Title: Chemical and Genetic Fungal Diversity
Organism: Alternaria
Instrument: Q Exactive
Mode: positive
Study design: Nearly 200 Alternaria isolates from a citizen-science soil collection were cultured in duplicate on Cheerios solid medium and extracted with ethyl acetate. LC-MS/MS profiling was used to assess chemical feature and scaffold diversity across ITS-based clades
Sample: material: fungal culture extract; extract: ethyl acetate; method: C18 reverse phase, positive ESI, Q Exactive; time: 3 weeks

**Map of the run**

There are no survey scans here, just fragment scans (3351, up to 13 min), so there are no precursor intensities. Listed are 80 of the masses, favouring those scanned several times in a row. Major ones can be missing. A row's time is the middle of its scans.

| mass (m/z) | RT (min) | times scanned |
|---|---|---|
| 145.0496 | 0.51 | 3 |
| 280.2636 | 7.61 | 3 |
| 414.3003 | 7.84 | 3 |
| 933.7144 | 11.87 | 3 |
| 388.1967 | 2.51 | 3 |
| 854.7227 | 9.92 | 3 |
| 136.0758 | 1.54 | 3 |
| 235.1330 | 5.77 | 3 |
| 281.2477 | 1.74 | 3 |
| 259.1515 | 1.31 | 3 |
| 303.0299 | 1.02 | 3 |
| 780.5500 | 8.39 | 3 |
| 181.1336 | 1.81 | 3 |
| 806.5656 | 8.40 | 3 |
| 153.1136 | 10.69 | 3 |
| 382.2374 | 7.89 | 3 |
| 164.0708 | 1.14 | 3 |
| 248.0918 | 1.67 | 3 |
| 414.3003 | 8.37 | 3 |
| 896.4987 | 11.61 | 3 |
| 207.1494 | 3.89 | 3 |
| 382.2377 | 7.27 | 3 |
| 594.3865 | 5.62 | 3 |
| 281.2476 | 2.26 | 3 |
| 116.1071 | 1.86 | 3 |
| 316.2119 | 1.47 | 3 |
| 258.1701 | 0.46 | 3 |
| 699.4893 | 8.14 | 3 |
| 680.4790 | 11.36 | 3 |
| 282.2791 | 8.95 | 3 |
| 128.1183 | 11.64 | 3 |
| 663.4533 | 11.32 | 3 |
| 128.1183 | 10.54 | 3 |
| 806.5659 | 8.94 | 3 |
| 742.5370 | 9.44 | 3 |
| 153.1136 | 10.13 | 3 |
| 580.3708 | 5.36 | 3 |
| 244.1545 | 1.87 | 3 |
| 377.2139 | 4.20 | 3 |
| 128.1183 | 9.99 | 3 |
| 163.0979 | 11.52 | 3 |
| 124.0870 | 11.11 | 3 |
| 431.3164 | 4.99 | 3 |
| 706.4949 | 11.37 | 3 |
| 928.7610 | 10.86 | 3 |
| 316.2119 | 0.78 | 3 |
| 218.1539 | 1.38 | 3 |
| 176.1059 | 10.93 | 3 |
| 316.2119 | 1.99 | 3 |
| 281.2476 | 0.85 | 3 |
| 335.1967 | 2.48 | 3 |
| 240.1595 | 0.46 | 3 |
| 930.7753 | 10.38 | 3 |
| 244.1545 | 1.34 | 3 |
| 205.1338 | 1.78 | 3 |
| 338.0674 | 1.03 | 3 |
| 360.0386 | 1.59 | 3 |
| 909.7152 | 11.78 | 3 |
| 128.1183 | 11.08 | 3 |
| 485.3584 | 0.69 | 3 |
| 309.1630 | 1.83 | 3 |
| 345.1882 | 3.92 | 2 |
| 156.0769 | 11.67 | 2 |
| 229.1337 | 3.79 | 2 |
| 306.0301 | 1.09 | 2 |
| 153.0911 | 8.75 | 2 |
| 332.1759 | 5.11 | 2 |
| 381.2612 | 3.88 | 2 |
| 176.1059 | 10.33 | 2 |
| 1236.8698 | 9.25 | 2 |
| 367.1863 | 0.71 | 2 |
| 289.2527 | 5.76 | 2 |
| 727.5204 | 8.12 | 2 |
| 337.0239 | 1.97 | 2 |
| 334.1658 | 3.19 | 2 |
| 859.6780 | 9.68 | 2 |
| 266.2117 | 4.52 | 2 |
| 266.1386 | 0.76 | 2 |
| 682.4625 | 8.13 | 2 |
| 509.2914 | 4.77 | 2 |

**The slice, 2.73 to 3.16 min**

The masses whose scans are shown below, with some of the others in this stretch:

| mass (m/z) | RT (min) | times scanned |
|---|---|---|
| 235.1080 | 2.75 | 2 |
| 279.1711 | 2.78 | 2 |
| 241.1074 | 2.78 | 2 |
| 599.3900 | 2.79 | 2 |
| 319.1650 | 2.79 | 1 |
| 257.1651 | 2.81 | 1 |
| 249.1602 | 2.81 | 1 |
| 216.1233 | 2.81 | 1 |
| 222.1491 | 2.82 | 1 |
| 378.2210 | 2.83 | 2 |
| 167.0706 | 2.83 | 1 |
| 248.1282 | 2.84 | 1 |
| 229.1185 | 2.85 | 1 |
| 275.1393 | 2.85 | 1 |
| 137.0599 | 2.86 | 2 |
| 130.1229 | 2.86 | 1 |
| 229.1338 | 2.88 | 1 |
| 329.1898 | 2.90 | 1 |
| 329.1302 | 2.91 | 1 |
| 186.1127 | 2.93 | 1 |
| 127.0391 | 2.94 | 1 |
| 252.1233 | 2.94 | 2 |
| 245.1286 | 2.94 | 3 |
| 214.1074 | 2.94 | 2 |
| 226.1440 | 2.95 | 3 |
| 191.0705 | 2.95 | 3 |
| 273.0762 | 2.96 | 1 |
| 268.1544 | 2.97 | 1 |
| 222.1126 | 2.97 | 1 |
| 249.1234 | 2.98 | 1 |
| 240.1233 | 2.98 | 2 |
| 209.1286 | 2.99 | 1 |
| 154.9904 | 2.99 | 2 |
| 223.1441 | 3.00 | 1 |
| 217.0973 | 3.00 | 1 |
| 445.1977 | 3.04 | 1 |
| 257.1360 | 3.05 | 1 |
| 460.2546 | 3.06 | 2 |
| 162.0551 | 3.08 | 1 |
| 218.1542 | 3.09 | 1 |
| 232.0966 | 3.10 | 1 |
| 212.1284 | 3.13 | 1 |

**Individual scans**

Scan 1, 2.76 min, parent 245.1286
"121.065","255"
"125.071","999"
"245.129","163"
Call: C14H17N2O2+; most likely C14H16N2O2 as [M+H]+. No structure assigned.
Fragment ions: 121.065 C8H9O+ (loss of C6H8N2O); 125.071 C6H9N2O+ (loss of C8H8O); 245.129 C14H17N2O2+ precursor
Candidates for C14H16N2O2 [M+H]+, with the chance of each: Cn1cc(NC2CCCc3occc32)ccc1=O (0.10); none of these (0.90)

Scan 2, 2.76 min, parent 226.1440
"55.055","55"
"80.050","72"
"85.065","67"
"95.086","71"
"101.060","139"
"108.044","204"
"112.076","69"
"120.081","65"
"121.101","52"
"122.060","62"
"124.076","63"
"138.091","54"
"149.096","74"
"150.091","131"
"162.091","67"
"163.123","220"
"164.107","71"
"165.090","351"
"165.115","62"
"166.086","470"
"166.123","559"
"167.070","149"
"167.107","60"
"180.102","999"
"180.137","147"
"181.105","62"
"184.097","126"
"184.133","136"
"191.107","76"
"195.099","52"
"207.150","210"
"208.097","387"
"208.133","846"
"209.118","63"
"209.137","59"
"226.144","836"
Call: C12H20NO3+; most likely C12H19NO3 as [M+H]+. No structure assigned.
Fragment ions: 55.055 C4H7+ (loss of C8H13NO3); 80.050 C5H6N+ (loss of C7H14O3); 85.065 C5H9O+ (loss of C7H11NO2); 95.086 C7H11+ (loss of C5H9NO3); 101.060 C5H9O2+ (loss of C7H11NO); 108.044 C6H6NO+ (loss of C6H14O2); 112.076 C6H10NO+ (loss of C6H10O2); 120.081 C8H10N+ (loss of C4H10O3); 121.101 C9H13+ (loss of C3H7NO3); 122.060 C7H8NO+ (loss of C5H12O2); 124.076 C7H10NO+ (loss of C5H10O2); 138.091 C8H12NO+ (loss of C4H8O2); 149.096 C10H13O+ (loss of C2H7NO2); 150.091 C9H12NO+ (loss of C3H8O2); 162.091 C10H12NO+; 164.107 C10H14NO+ (loss of C2H6O2); 166.086 C9H12NO2+ (loss of C3H8O); 166.123 C10H16NO+ (loss of C2H4O2); 167.070 C9H11O3+ (loss of C3H9N); 167.107 C10H15O2+ (loss of C2H5NO); 180.102 C10H14NO2+ (loss of C2H6O); 180.137 C11H18NO+ (loss of CH2O2); 184.097 C9H14NO3+ (loss of C3H6); 184.133 C10H18NO2+ (loss of C2H2O); 191.107 C12H15O2+ (loss of H2O + NH3); 208.133 C12H18NO2+ (loss of H2O); 209.118 C12H17O3+ (loss of NH3); 226.144 C12H20NO3+ precursor

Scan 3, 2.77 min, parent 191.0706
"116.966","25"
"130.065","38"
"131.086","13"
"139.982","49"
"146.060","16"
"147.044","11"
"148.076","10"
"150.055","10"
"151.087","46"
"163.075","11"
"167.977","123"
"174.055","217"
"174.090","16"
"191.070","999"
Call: Ion formula C11H11O3+; adduct and structure open. This scan alone may not settle the call.

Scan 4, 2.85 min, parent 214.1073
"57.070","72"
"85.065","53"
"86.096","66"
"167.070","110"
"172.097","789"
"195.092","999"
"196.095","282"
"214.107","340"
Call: Tentative composition C10H16NO4+.

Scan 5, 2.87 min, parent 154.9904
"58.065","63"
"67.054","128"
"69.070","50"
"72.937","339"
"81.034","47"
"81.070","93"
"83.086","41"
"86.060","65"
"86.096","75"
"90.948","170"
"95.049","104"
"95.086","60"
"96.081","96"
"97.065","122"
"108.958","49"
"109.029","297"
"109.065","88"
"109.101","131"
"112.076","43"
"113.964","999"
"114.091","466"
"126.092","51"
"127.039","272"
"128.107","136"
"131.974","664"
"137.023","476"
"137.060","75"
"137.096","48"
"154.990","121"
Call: Likely iron adduct ion: FeC4H7N2O+.

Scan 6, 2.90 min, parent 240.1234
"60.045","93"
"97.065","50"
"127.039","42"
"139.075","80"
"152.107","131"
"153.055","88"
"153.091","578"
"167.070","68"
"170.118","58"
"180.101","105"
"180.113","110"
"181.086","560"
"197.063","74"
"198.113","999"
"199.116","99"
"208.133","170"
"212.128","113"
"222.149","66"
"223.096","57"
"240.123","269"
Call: C12H18NO4+; most likely C12H17NO4 as [M+H]+. No structure assigned.
Fragment ions: 60.045 C2H6NO+ (loss of C10H12O3); 97.065 C6H9O+ (loss of C6H9NO3); 127.039 C6H7O3+ (loss of C6H11NO); 139.075 C8H11O2+ (loss of C4H7NO2); 152.107 C9H14NO+ (loss of C3H4O3); 153.055 C8H9O3+ (loss of C4H9NO); 153.091 C9H13O2+ (loss of C3H5NO2); 167.070 C9H11O3+ (loss of C3H7NO); 170.118 C9H16NO2+ (loss of C3H2O2); 180.101 C10H14NO2+ (loss of C2H4O2); 181.086 C10H13O3+ (loss of C2H5NO); 198.113 C10H16NO3+ (loss of C2H2O); 212.128 C11H18NO3+ (loss of CO); 223.096 C12H15O4+ (loss of NH3); 240.123 C12H18NO4+ precursor

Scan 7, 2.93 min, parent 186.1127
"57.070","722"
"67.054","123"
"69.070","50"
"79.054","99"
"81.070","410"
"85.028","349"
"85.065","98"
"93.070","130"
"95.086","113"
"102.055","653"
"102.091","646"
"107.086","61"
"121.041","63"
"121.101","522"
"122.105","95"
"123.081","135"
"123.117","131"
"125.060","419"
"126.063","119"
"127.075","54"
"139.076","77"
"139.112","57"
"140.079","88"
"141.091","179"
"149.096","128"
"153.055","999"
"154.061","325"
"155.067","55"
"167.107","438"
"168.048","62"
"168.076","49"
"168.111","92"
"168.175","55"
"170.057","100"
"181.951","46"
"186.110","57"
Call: Ion formula C9H16NO3+; adduct and structure open. This scan alone may not settle the call.
Fragment ions: 57.070 C4H9+ (loss of C5H7NO3); 67.054 C5H7+ (loss of C4H9NO3); 69.070 C5H9+ (loss of C4H7NO3); 79.054 C6H7+ (loss of C3H9NO3); 81.070 C6H9+ (loss of C3H7NO3); 85.028 C4H5O2+ (loss of C5H11NO); 85.065 C5H9O+ (loss of C4H7NO2); 93.070 C7H9+ (loss of C2H7NO3); 95.086 C7H11+ (loss of C2H5NO3); 107.086 C8H11+ (loss of CH5NO3); 123.081 C8H11O+ (loss of CH5NO2); 125.060 C7H9O2+ (loss of C2H7NO); 127.075 C7H11O2+ (loss of C2H5NO); 139.076 C8H11O2+ (loss of CH5NO); 141.091 C8H13O2+ (loss of CH3NO)

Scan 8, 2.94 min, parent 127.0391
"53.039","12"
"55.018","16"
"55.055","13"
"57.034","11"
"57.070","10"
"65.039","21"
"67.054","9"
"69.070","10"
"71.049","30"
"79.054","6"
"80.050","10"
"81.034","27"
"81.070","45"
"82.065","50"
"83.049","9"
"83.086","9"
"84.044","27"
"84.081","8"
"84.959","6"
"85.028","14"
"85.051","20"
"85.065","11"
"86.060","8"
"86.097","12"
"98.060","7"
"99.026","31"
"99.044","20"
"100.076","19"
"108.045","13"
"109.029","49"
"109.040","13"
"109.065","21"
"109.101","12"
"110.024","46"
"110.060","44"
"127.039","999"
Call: Neutral losses: H2O to 109.029, CO to 99.044, C2H2O to 85.028, CH2O2 to 81.034. Small ions: 109.029 C6H5O2+, 99.044 C5H7O2+, 85.028 C4H5O2+, 83.049 C5H7O+, 81.034 C5H5O+, 79.054 C6H7+, 71.049 C4H7O+, 67.054 C5H7+, 65.039 C5H5+, 57.034 C3H5O+, 55.055 C4H7+, 55.018 C3H3O+, 53.039 C4H5+.

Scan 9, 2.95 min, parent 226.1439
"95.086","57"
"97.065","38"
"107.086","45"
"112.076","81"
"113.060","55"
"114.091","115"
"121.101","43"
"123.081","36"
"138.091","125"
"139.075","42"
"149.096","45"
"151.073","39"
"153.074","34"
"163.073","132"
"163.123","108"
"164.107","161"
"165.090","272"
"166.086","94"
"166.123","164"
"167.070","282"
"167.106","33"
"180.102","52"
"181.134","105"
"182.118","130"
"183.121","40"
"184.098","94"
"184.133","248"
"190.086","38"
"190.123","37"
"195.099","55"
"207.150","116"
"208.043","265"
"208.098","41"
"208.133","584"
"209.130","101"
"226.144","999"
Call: Ion formula C12H20NO3+; adduct and structure open.
Fragment ions: 95.086 C7H11+ (loss of C5H9NO3); 97.065 C6H9O+ (loss of C6H11NO2); 107.086 C8H11+ (loss of C4H9NO3); 112.076 C6H10NO+ (loss of C6H10O2); 113.060 C6H9O2+ (loss of C6H11NO); 114.091 C6H12NO+ (loss of C6H8O2); 121.101 C9H13+ (loss of C3H7NO3); 123.081 C8H11O+ (loss of C4H9NO2); 138.091 C8H12NO+ (loss of C4H8O2); 139.075 C8H11O2+ (loss of C4H9NO); 149.096 C10H13O+ (loss of C2H7NO2); 164.107 C10H14NO+ (loss of C2H6O2); 166.086 C9H12NO2+ (loss of C3H8O); 166.123 C10H16NO+ (loss of C2H4O2); 167.070 C9H11O3+ (loss of C3H9N); 167.106 C10H15O2+ (loss of C2H5NO); 180.102 C10H14NO2+ (loss of C2H6O); 182.118 C10H16NO2+ (loss of C2H4O); 184.098 C9H14NO3+ (loss of C3H6); 184.133 C10H18NO2+ (loss of C2H2O); 190.123 C12H16NO+ (loss of 2 H2O); 208.133 C12H18NO2+ (loss of H2O); 226.144 C12H20NO3+ precursor

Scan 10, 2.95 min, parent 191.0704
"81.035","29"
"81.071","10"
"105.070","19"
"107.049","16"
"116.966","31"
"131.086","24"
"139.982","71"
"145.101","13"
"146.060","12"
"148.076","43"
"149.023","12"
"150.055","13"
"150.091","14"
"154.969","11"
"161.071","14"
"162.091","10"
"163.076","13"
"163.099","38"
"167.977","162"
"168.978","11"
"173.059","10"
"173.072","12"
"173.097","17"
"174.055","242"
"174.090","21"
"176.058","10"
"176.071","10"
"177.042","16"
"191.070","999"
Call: Tentative composition C11H11O3+. This scan alone may not settle the call.

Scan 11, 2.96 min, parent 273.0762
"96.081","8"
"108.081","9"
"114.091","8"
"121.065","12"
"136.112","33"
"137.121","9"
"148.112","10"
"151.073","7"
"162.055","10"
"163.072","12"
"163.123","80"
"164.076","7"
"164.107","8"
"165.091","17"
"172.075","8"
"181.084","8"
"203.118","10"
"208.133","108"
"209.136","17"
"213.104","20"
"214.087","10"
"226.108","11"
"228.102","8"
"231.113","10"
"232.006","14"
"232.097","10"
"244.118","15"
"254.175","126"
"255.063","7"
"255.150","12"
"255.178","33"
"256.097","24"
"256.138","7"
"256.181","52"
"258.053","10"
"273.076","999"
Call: Tentative composition C15H13O5+. This scan alone may not settle the call.

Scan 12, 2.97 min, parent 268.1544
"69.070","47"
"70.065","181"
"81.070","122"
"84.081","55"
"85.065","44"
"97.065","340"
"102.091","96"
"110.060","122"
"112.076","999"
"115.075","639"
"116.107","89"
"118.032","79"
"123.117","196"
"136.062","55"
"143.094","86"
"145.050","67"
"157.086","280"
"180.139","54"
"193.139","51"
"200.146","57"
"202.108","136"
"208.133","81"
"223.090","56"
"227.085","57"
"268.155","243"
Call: Ion formula C14H22NO4+; adduct and structure open.
Fragment ions: 69.070 C5H9+ (loss of C9H13NO4); 70.065 C4H8N+ (loss of C10H14O4); 81.070 C6H9+ (loss of C8H13NO4); 84.081 C5H10N+ (loss of C9H12O4); 85.065 C5H9O+ (loss of C9H13NO3); 97.065 C6H9O+ (loss of C8H13NO3); 102.091 C5H12NO+ (loss of C9H10O3); 110.060 C6H8NO+ (loss of C8H14O3); 112.076 C6H10NO+ (loss of C8H12O3); 115.075 C6H11O2+ (loss of C8H11NO2); 116.107 C6H14NO+ (loss of C8H8O3); 123.117 C9H15+ (loss of C5H7NO4); 145.050 C6H9O4+ (loss of C8H13N); 157.086 C8H13O3+ (loss of C6H9NO); 180.139 C11H18NO+ (loss of C3H4O3); 202.108 C9H16NO4+ (loss of C5H6); 208.133 C12H18NO2+ (loss of C2H4O2); 268.155 C14H22NO4+ precursor

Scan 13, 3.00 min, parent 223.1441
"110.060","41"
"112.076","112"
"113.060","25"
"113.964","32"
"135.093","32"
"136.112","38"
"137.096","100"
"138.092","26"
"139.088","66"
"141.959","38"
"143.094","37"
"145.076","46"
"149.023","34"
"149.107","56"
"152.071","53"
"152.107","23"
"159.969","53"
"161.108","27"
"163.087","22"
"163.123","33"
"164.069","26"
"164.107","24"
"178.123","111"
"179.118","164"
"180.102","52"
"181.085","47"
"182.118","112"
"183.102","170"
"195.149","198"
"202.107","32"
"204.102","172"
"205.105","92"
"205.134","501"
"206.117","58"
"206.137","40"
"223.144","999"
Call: Ion formula C12H19N2O2+; adduct and structure open.
Fragment ions: 110.060 C6H8NO+ (loss of C6H11NO); 112.076 C6H10NO+ (loss of C6H9NO); 113.060 C6H9O2+ (loss of C6H10N2); 135.093 C8H11N2+ (loss of C4H8O2); 136.112 C9H14N+ (loss of C3H5NO2); 137.096 C9H13O+ (loss of C3H6N2O); 138.092 C8H12NO+ (loss of C4H7NO); 139.088 C7H11N2O+ (loss of C5H8O); 145.076 C9H9N2+; 149.107 C9H13N2+ (loss of C3H6O2); 152.071 C8H10NO2+ (loss of C4H9N); 152.107 C9H14NO+ (loss of C3H5NO); 161.108 C10H13N2+ (loss of C2H6O2); 163.087 C9H11N2O+ (loss of C3H8O); 163.123 C10H15N2+ (loss of C2H4O2); 164.107 C10H14NO+ (loss of C2H5NO); 178.123 C11H16NO+ (loss of CH3NO); 179.118 C10H15N2O+ (loss of C2H4O); 180.102 C10H14NO2+ (loss of C2H5N); 182.118 C10H16NO2+ (loss of C2H3N); 195.149 C11H19N2O+ (loss of CO); 205.134 C12H17N2O+ (loss of H2O); 206.117 C12H16NO2+ (loss of NH3); 223.144 C12H19N2O2+ precursor

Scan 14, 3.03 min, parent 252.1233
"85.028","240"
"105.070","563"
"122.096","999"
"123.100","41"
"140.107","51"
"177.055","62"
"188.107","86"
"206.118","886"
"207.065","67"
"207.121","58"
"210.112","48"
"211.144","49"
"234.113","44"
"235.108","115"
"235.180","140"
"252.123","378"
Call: C13H18NO4+; most likely C13H17NO4 as [M+H]+. No structure assigned.
Fragment ions: 85.028 C4H5O2+ (loss of C9H13NO2); 105.070 C8H9+ (loss of C5H9NO4); 122.096 C8H12N+ (loss of C5H6O4); 140.107 C8H14NO+ (loss of C5H4O3); 177.055 C10H9O3+ (loss of C3H9NO); 188.107 C12H14NO+ (loss of CH2O2 + H2O); 206.118 C12H16NO2+ (loss of CH2O2); 207.065 C11H11O4+ (loss of C2H7N); 210.112 C11H16NO3+ (loss of C2H2O); 234.113 C13H16NO3+ (loss of H2O); 252.123 C13H18NO4+ precursor
Candidates for C13H17NO4 [M+H]+, with the chance of each: O=C(CCC(O)C(=O)O)NCCc1ccccc1 (in silico) (0.15); none of these (0.85)

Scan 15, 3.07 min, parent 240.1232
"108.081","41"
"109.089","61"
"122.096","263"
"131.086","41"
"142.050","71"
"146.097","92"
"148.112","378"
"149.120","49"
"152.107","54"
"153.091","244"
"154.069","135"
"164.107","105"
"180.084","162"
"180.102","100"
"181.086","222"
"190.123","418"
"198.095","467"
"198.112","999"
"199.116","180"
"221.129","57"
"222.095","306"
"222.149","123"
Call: C12H18NO4+; most likely C12H17NO4 as [M+H]+. No structure assigned.
Fragment ions: 108.081 C7H10N+ (loss of C5H8O4); 122.096 C8H12N+ (loss of C4H6O4); 131.086 C10H11+ (loss of C2H7NO4); 142.050 C6H8NO3+ (loss of C6H10O); 146.097 C10H12N+ (loss of C2H6O4); 148.112 C10H14N+ (loss of C2H4O4); 152.107 C9H14NO+ (loss of C3H4O3); 153.091 C9H13O2+ (loss of C3H5NO2); 164.107 C10H14NO+ (loss of C2H4O3); 180.102 C10H14NO2+ (loss of C2H4O2); 181.086 C10H13O3+ (loss of C2H5NO); 198.112 C10H16NO3+ (loss of C2H2O)

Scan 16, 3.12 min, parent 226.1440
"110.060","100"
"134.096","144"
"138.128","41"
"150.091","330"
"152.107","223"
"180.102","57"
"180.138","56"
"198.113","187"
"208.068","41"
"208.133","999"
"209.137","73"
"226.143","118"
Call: C12H20NO3+; most likely C12H19NO3 as [M+H]+. No structure assigned.
Fragment ions: 110.060 C6H8NO+ (loss of C6H12O2); 134.096 C9H12N+ (loss of C3H8O3); 138.128 C9H16N+ (loss of C3H4O3); 150.091 C9H12NO+ (loss of C3H8O2); 152.107 C9H14NO+ (loss of C3H6O2); 180.102 C10H14NO2+ (loss of C2H6O); 180.138 C11H18NO+ (loss of CH2O2); 198.113 C10H16NO3+ (loss of C2H4); 208.133 C12H18NO2+ (loss of H2O); 226.143 C12H20NO3+ precursor

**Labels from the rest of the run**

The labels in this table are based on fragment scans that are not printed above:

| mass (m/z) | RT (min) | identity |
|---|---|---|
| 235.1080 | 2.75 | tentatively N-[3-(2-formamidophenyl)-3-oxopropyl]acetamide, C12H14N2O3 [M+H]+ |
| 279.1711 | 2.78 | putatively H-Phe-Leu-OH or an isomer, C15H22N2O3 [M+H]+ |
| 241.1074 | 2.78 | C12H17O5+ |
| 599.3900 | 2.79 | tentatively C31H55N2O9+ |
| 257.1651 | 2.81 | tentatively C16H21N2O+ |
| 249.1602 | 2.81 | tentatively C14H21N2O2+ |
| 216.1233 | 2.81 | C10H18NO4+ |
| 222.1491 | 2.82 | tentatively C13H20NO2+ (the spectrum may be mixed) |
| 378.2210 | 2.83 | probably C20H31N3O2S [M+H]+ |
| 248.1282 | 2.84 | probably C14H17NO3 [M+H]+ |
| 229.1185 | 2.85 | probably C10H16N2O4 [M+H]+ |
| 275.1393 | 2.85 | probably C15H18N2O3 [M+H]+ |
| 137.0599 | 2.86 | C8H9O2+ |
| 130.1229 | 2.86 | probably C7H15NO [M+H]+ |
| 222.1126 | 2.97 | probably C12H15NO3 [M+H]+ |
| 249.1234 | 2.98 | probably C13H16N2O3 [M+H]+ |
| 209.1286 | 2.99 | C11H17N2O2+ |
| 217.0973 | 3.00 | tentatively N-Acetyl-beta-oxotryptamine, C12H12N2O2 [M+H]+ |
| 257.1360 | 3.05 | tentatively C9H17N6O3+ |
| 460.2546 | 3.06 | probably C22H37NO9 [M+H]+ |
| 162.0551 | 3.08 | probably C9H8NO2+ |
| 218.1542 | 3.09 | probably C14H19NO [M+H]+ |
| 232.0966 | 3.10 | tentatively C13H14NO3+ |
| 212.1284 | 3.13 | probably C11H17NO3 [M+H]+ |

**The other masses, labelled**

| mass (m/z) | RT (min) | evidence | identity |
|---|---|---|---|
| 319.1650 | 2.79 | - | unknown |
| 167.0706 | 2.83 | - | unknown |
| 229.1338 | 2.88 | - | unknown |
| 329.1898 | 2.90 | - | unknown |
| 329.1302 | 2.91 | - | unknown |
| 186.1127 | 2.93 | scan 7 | probably C9H16NO3+ |
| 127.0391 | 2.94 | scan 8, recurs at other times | unknown (perhaps background, or a peak's tail) |
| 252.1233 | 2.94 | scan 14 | probably C13H17NO4 [M+H]+ |
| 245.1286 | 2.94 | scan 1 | probably C14H16N2O2 [M+H]+ |
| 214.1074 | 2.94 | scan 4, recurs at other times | tentatively C10H16NO4+ (perhaps background, or a peak's tail) |
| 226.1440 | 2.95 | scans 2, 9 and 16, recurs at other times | probably C12H19NO3 [M+H]+ (perhaps background, or a peak's tail) |
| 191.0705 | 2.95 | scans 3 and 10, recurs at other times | probably C11H11O3+ (perhaps background, or a peak's tail) |
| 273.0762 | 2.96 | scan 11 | tentatively C15H13O5+ |
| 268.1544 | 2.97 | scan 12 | C14H22NO4+ |
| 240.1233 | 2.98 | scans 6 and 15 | probably C12H17NO4 [M+H]+ |
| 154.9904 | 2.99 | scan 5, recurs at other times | probably an iron adduct ion (perhaps background, or a peak's tail) |
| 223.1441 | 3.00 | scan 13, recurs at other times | C12H19N2O2+ (perhaps background, or a peak's tail) |
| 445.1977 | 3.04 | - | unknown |